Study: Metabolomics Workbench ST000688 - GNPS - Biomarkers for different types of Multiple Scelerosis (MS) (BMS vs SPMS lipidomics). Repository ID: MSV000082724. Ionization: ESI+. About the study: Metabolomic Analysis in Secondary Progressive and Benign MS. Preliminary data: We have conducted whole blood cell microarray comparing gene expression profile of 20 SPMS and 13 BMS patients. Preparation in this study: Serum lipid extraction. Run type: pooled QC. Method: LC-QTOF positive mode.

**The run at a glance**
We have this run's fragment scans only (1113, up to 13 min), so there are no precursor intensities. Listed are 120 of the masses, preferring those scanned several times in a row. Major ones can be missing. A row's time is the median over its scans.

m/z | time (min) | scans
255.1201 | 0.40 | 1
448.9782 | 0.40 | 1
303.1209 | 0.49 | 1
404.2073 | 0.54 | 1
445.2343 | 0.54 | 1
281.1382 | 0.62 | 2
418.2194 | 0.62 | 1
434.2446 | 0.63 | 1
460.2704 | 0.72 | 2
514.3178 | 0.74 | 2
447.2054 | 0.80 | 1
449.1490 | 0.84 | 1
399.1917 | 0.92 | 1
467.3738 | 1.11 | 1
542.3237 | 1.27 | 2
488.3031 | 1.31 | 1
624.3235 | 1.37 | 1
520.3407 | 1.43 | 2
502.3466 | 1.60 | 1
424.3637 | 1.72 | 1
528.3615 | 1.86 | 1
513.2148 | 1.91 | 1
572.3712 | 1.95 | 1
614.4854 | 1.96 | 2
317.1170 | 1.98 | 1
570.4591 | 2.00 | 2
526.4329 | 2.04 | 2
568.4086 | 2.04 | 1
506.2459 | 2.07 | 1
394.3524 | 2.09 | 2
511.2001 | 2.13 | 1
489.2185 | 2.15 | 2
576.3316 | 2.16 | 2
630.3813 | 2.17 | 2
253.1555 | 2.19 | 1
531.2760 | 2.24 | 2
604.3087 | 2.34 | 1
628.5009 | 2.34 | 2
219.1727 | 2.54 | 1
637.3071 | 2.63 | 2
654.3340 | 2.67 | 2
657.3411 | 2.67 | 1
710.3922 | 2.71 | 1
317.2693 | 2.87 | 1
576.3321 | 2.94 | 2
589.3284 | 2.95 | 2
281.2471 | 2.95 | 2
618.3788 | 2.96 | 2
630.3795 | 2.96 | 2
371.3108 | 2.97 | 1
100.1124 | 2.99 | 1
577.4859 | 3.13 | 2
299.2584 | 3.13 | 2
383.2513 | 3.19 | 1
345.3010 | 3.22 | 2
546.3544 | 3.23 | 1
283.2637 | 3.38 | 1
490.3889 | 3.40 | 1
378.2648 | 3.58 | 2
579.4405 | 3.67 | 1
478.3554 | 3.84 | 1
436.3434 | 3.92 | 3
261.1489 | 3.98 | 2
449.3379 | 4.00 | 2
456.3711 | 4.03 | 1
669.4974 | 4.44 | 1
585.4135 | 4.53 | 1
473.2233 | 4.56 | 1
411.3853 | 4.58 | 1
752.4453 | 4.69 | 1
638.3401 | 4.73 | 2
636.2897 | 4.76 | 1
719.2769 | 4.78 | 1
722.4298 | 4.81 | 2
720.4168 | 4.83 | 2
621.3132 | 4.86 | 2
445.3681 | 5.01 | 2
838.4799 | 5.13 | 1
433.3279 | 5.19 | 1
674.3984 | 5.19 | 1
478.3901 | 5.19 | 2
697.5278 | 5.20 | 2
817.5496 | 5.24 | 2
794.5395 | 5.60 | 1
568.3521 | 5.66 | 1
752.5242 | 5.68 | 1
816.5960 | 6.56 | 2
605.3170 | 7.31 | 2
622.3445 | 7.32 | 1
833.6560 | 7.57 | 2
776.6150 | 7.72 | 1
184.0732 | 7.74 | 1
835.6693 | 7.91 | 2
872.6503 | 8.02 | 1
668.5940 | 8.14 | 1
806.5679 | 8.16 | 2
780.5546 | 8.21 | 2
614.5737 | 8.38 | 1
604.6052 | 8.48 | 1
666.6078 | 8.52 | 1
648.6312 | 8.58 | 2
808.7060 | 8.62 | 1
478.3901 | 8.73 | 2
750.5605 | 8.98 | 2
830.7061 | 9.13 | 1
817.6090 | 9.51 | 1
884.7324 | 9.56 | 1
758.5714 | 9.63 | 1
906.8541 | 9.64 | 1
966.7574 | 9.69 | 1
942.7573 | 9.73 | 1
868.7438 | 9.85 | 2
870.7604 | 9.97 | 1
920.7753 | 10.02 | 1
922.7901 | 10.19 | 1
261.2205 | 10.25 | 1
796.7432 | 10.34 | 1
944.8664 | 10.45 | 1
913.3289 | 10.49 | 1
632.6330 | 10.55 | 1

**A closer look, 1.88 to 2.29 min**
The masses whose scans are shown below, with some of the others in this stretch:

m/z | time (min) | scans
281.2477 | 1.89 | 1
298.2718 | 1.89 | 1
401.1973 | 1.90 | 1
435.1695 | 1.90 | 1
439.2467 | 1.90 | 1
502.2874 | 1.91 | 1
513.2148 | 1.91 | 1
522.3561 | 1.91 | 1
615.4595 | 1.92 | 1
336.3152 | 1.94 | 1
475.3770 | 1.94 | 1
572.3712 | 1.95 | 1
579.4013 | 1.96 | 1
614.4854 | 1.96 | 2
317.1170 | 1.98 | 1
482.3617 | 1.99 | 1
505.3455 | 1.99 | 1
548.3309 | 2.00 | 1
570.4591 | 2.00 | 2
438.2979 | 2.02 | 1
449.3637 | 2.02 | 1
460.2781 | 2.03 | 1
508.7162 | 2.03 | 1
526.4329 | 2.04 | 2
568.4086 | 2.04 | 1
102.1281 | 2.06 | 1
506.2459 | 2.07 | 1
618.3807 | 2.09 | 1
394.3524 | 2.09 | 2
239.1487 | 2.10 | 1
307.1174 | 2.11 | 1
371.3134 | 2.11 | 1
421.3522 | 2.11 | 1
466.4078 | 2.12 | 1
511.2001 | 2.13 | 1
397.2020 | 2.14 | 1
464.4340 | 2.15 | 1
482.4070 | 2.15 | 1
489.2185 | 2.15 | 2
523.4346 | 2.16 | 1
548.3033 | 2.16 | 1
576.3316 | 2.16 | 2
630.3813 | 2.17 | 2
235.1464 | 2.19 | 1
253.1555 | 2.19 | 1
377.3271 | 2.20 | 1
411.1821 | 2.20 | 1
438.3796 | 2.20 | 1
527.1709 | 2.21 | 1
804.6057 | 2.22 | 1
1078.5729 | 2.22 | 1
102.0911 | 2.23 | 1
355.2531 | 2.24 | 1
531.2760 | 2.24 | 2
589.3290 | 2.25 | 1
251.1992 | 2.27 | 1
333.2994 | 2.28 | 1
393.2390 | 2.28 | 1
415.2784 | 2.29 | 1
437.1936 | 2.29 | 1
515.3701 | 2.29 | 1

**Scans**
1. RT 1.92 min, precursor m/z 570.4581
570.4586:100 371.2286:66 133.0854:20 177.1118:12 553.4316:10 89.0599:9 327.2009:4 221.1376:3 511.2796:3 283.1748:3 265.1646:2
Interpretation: C29H64NO9+; most likely C29H60O9 as [M+NH4]+. No structure assigned. Likely class: Organooxygen compounds.
Structure candidates for C29H60O9 [M+NH4]+, most likely first: CCCCCCCCCCCC(C)OCCOCCOCCOCCOCCOCCOCCOCCO, p=0.23; CCCCCCCCCCCCCOCCOCCOCCOCCOCCOCCOCCOCCO, p=0.06; CCCCCCC(CCCCCC)OCCOCCOCCOCCOCCOCCOCCOCCO (in silico), p=0.03; none of these, p=0.68
Peaks: m/z 570.4586 C29H64NO9+ (precursor); m/z 553.4316 C29H61O9+ (loss of NH3); m/z 371.2286 C16H35O9+; m/z 327.2009 C14H31O8+; m/z 221.1376 C10H21O5+; m/z 177.1118 C8H17O4+; m/z 133.0854 C6H13O3+; m/z 89.0599 C4H9O2+

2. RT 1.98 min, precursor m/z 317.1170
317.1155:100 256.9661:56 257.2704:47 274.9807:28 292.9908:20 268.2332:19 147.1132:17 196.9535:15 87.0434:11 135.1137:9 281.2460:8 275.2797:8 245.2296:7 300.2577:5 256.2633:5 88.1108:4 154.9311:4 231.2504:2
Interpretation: Fragments with one fitting formula: 88.1108 C5H14N+, 87.0434 C4H7O2+.

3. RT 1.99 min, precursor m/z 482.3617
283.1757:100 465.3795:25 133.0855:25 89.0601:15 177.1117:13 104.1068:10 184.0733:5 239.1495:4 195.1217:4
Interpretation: Ion formula probably C24H53NO6P+.

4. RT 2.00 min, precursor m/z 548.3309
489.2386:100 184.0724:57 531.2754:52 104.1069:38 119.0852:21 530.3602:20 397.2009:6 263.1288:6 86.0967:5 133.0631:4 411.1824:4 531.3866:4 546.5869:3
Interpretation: Fragments with one fitting formula: 119.0852 C9H11+, 104.1069 C5H14NO+, 86.0967 C5H12N+. Often a marker: 104.1069 (choline); isomers are possible.

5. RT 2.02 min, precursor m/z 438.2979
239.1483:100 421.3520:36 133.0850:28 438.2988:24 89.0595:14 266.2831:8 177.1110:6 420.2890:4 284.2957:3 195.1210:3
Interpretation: Ion formula probably C21H45NO6P+.

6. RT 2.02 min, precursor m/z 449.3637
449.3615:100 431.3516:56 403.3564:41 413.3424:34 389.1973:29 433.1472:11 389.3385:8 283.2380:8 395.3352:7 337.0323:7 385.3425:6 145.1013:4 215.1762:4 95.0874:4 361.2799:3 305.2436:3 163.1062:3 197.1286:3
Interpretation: Ion formula C28H49O4+; adduct and structure open. This scan alone may not settle the call.
Peaks: m/z 449.3615 C28H49O4+ (precursor); m/z 431.3516 C28H47O3+ (loss of H2O); m/z 413.3424 C28H45O2+ (loss of 2 H2O); m/z 403.3564 C27H47O2+ (loss of CH2O2); m/z 389.3385 C26H45O2+ (loss of C2H4O2); m/z 385.3425 C27H45O+ (loss of CH2O2 + H2O); m/z 145.1013 C11H13+

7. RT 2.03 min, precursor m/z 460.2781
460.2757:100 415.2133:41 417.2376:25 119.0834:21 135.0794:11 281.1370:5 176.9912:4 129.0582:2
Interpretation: Ion formula probably C21H44NNaO6P+. Another ion of the same compound would help confirm this.
Peaks: m/z 460.2757 C21H44NNaO6P+ (precursor); m/z 417.2376 C19H39NaO6P+ (loss of C2H5N); m/z 176.9912 C3H7NaO5P+; m/z 135.0794 C9H11O+

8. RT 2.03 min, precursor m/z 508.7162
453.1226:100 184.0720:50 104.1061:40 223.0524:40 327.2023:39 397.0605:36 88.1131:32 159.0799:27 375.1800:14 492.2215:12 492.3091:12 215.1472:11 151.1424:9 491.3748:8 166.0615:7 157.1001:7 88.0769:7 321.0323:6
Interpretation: Fragments with one fitting formula: 104.1061 C5H14NO+, 88.1131 C5H14N+, 88.0769 C4H10NO+. Often a marker: 104.1061 (choline); isomers are possible.

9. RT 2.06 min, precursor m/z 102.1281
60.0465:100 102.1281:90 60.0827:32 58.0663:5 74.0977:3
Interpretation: Ion formula probably C6H16N+.

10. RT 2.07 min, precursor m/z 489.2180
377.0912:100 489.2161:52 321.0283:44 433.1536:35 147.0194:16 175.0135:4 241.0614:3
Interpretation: Ion formula probably C23H39O7P2+. Another ion of the same compound would help confirm this.
Peaks: m/z 489.2161 C23H39O7P2+ (precursor); m/z 433.1536 C19H31O7P2+ (loss of C4H8); m/z 377.0912 C15H23O7P2+; m/z 321.0283 C11H15O7P2+; m/z 147.0194 C5H8O3P+

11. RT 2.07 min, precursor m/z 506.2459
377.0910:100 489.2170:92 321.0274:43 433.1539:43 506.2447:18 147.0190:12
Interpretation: C23H42NO7P2+; most likely C23H38O7P2 as [M+NH4]+. No structure assigned.
Structure candidates for C23H38O7P2 [M+NH4]+, most likely first: CC(C)(C)c1cc(C(C)(C)C)c(OP2OCC3(CO2)COP(=O)(O)OC3)c(C(C)(C)C)c1 (in silico), p=0.18; none of these, p=0.82
Peaks: m/z 506.2447 C23H42NO7P2+ (precursor); m/z 489.2170 C23H39O7P2+ (loss of NH3); m/z 433.1539 C19H31O7P2+ (loss of C4H11N); m/z 377.0910 C15H23O7P2+; m/z 321.0274 C11H15O7P2+; m/z 147.0190 C5H8O3P+

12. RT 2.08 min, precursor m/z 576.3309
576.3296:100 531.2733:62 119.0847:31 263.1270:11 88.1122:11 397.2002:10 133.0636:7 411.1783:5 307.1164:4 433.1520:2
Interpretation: Formula candidates: C28H51NO9P+, score 0.23. Fragments with one fitting formula: 88.1122 C5H14N+.

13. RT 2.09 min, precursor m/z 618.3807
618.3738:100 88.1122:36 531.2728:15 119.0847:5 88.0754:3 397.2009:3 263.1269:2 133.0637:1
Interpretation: Formula candidates: C38H52NO6+, score 0.12. Fragments with one fitting formula: 88.1122 C5H14N+, 88.0754 C4H10NO+.

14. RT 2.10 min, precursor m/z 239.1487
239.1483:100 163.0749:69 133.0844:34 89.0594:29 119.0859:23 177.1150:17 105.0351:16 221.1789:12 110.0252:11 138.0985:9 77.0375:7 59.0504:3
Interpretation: Ion formula probably C10H23O6+.

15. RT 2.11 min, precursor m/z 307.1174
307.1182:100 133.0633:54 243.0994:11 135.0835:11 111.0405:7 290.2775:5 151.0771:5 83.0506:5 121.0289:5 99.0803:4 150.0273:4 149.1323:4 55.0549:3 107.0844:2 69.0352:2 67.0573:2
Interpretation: Ion formula C16H19O6+; adduct and structure open.
Peaks: m/z 307.1182 C16H19O6+ (precursor); m/z 243.0994 C15H15O3+ (loss of CH2O2 + H2O); m/z 133.0633 C9H9O+; m/z 121.0289 C7H5O2+; m/z 99.0803 C6H11O+; m/z 55.0549 C4H7+

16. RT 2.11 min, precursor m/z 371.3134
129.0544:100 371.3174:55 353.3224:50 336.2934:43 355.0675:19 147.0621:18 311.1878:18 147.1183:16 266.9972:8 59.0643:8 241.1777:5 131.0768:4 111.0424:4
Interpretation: Ion formula C22H43O4+; adduct and structure open. This scan alone may not settle the call.

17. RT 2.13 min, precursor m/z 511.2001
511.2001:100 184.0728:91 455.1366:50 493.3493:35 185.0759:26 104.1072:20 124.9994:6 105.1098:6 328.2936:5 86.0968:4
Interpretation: Appears at about the same time as scan 11, and the two masses fit one molecule, C23H38O7P2, as [M+NH4]+ there and [M+Na]+ here. Without that clue: Losses from the precursor: C4H8 to 455.1366. Fragments with one fitting formula: 104.1072 C5H14NO+. Often a marker: 104.1072 (choline); isomers are possible.

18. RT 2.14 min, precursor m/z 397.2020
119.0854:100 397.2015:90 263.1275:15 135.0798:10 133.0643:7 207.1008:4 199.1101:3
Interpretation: Ion formula C24H29O5+; adduct and structure open.
Structure candidates for C24H30O6 [M+H-H2O]+, most likely first: Dimethyldibenzylidene sorbitol, Cc1ccc(C2OC3COC(c4ccc(C)c(C)c4)OC3C(C(O)CO)O2)cc1C, p=0.21; Cc1ccc(C)c(C2OC3COC(c4cc(C)ccc4C)OC3C(C(O)CO)O2)c1, p=0.04; none of these, p=0.75
Peaks: m/z 397.2015 C24H29O5+ (precursor); m/z 263.1275 C15H19O4+; m/z 135.0798 C9H11O+; m/z 133.0643 C9H9O+; m/z 119.0854 C9H11+

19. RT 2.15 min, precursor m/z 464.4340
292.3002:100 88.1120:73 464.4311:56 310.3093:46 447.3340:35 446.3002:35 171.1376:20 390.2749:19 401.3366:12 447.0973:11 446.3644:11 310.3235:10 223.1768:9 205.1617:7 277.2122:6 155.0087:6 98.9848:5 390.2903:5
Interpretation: Fragments with one fitting formula: 88.1120 C5H14N+.

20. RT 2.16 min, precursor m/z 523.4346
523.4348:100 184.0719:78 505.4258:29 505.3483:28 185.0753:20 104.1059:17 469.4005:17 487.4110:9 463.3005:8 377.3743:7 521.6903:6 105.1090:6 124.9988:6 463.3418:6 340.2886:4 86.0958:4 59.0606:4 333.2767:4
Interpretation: Losses from the precursor: 2 H2O to 487.4110, 3 H2O to 469.4005. Fragments with one fitting formula: 104.1059 C5H14NO+, 86.0958 C5H12N+, 59.0606 C2H7N2+. Often a marker: 104.1059 (choline); isomers are possible.

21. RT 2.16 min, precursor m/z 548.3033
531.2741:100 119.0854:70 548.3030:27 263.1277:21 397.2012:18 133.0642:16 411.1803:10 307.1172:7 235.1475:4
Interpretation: C33H42NO6+; most likely C33H38O6 as [M+NH4]+. No structure assigned.
Peaks: m/z 548.3030 C33H42NO6+ (precursor); m/z 531.2741 C33H39O6+ (loss of NH3); m/z 411.1803 C24H27O6+; m/z 397.2012 C24H29O5+; m/z 307.1172 C16H19O6+; m/z 263.1277 C15H19O4+; m/z 133.0642 C9H9O+; m/z 119.0854 C9H11+

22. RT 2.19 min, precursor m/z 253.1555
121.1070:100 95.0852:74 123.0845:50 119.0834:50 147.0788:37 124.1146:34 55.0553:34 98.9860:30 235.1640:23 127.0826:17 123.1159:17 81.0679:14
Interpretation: Fragments with one fitting formula: 95.0852 C7H11+, 55.0553 C4H7+.

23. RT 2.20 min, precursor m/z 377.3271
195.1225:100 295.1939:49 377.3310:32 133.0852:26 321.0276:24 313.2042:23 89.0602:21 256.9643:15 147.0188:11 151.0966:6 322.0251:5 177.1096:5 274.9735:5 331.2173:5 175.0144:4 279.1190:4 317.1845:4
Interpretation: C21H45O5+; most likely C21H44O5 as [M+H]+. No structure assigned. Likely class: Organooxygen compounds.
Structure candidates for C21H44O5 [M+H]+, most likely first: 2-[2-[2-(2-tridecoxyethoxy)ethoxy]ethoxy]ethanol, CCCCCCCCCCCCCOCCOCCOCCOCCO, p=0.38; none of these, p=0.62
Peaks: m/z 195.1225 C8H19O5+; m/z 151.0966 C6H15O4+

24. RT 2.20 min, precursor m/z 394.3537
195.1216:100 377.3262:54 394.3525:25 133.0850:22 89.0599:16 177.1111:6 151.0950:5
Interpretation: C21H48NO5+; most likely C21H44O5 as [M+NH4]+. No structure assigned. Likely class: Organooxygen compounds.
Structure candidates for C21H44O5 [M+NH4]+, most likely first: 2-[2-[2-(2-tridecoxyethoxy)ethoxy]ethoxy]ethanol, CCCCCCCCCCCCCOCCOCCOCCOCCO, p=0.26; 2-[2-[2-[2-(11-methyldodecoxy)ethoxy]ethoxy]ethoxy]ethanol, CC(C)CCCCCCCCCCOCCOCCOCCOCCO, p=0.03; none of these, p=0.71
Peaks: m/z 394.3525 C21H48NO5+ (precursor); m/z 377.3262 C21H45O5+ (loss of NH3); m/z 195.1216 C8H19O5+; m/z 151.0950 C6H15O4+

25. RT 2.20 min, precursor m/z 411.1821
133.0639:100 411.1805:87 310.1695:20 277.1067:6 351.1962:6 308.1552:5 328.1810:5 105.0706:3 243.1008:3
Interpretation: Ion formula probably C24H27O6+.
Structure candidates for C24H26O6 [M+H]+, most likely first: CCc1ccc(C(=O)OC2COC3C(OC(=O)c4ccc(CC)cc4)COC23)cc1, p=0.05; Cc1cc(C)cc(C(=O)OC2COC3C2OC2OC(c4cc(C)cc(C)c4)OC23)c1 (in silico), p=0.04; Cc1cc(C)cc(C(=O)OC2COC3C(OC(=O)c4cc(C)cc(C)c4)COC23)c1 (in silico), p=0.03; none of these, p=0.88
Peaks: m/z 411.1805 C24H27O6+ (precursor); m/z 277.1067 C15H17O5+; m/z 133.0639 C9H9O+

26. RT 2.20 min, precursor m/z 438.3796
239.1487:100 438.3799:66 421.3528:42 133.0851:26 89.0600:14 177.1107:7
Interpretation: C23H52NO6+; most likely C23H48O6 as [M+NH4]+. No structure assigned. Likely class: Organooxygen compounds.
Structure candidates for C23H48O6 [M+NH4]+, most likely first: 2-[2-[2-[2-(2-tridecoxyethoxy)ethoxy]ethoxy]ethoxy]ethanol, CCCCCCCCCCCCCOCCOCCOCCOCCOCCO, p=0.20; CCCCCCCCCCCC(C)OCCOCCOCCOCCOCCO (in silico), p=0.08; CC(C)CC(C)CCCC(C)CCOCCOCCOCCOCCOCCO, p=0.03; none of these, p=0.69
Peaks: m/z 438.3799 C23H52NO6+ (precursor); m/z 421.3528 C23H49O6+ (loss of NH3); m/z 239.1487 C10H23O6+

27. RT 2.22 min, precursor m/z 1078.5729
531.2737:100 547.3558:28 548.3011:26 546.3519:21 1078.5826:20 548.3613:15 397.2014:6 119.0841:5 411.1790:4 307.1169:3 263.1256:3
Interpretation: Comes out with scan 21, and the two masses fit one molecule, C33H38O6, as [M+NH4]+ there and [2M+NH4]+ here. So this ion is probably C66H80NO12+.

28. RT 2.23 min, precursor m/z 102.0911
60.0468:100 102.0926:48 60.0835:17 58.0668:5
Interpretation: Ion formula probably C5H12NO+. Much of the strong signal is not assigned to this ion.

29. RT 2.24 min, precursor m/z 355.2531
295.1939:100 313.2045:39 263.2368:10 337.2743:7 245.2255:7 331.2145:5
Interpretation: Formula candidates: C19H36N2O2P+, score 0.10. Losses from the precursor: C3H6 to 313.2045.

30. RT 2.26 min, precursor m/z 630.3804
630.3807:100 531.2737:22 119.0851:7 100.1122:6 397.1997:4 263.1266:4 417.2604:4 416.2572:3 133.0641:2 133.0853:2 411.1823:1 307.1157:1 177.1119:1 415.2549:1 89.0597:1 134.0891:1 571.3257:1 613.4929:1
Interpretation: Formula candidates: C39H52NO6+, score 0.17; C32H57NO9P+, score 0.12. Fragments with one fitting formula: 119.0851 C9H11+, 100.1122 C6H14N+.

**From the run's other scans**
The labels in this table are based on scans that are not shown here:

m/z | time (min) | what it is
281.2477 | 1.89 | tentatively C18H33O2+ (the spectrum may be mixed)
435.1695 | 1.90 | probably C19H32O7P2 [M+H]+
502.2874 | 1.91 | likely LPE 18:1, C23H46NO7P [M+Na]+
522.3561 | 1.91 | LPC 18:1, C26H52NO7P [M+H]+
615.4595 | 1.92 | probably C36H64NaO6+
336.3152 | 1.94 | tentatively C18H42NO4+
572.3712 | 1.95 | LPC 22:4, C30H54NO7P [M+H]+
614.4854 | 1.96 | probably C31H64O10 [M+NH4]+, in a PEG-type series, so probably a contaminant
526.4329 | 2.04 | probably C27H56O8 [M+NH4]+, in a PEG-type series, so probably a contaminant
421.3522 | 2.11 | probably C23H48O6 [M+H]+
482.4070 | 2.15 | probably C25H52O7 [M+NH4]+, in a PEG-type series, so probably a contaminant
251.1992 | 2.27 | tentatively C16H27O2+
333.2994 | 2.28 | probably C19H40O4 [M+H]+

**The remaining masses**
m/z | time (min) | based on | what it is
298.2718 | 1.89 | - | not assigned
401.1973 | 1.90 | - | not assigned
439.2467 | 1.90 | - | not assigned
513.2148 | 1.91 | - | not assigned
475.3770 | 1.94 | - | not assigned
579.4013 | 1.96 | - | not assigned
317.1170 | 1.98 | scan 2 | not assigned
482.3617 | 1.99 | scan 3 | tentatively C24H53NO6P+
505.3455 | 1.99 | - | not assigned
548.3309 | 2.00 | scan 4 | not assigned
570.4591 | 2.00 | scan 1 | probably C29H60O9 [M+NH4]+, in a PEG-type series, so probably a contaminant
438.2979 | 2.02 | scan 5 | tentatively C21H45NO6P+
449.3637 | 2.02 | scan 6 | probably C28H49O4+
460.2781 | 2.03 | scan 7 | tentatively C21H44NNaO6P+
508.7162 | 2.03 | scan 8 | not assigned
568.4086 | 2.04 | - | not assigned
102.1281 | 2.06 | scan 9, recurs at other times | tentatively C6H16N+ (perhaps background, or a peak's tail)
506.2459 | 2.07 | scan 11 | probably C23H38O7P2 [M+NH4]+
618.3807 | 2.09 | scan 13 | not assigned
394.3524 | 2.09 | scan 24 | probably C21H44O5 [M+NH4]+, in a PEG-type series, so probably a contaminant
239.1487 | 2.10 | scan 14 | tentatively C10H23O6+
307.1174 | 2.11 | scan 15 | C16H19O6+
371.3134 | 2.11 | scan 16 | probably C22H43O4+
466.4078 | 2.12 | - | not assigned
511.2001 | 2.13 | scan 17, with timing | probably [M+Na]+ of the molecule that gives 506.2459 (C23H38O7P2)
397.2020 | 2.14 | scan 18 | C24H29O5+
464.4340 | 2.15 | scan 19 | not assigned
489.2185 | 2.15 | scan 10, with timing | probably [M+H]+ of the molecule that gives 506.2459 (C23H38O7P2)
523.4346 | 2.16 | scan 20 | not assigned
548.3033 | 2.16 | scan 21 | probably C33H38O6 [M+NH4]+
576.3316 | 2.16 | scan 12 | not assigned
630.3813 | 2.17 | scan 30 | not assigned
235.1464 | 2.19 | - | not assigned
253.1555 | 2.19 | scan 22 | not assigned
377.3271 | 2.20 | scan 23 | probably C21H44O5 [M+H]+
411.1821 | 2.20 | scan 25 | tentatively C24H27O6+
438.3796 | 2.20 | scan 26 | probably C23H48O6 [M+NH4]+, in a PEG-type series, so probably a contaminant
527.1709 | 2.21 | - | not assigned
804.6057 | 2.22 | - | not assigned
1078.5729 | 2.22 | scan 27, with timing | probably [2M+NH4]+ of the molecule that gives 548.3033 (C33H38O6)
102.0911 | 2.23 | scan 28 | tentatively C5H12NO+ (the spectrum may be mixed)
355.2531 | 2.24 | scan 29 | not assigned
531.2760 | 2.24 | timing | probably [M+H]+ of the molecule that gives 548.3033 (C33H38O6)
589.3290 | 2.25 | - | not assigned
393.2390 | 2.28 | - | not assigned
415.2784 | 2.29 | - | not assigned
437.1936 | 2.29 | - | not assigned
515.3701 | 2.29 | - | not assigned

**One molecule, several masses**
- At 2.07 min, 3 masses probably come from one molecule, C23H38O7P2: 506.2459 [M+NH4]+, 489.2185 [M+H]+ and 511.2001 [M+Na]+.
- At 2.16 min, 3 masses probably come from one molecule, C33H38O6: 548.3033 [M+NH4]+, 531.2760 [M+H]+ and 1078.5729 [2M+NH4]+.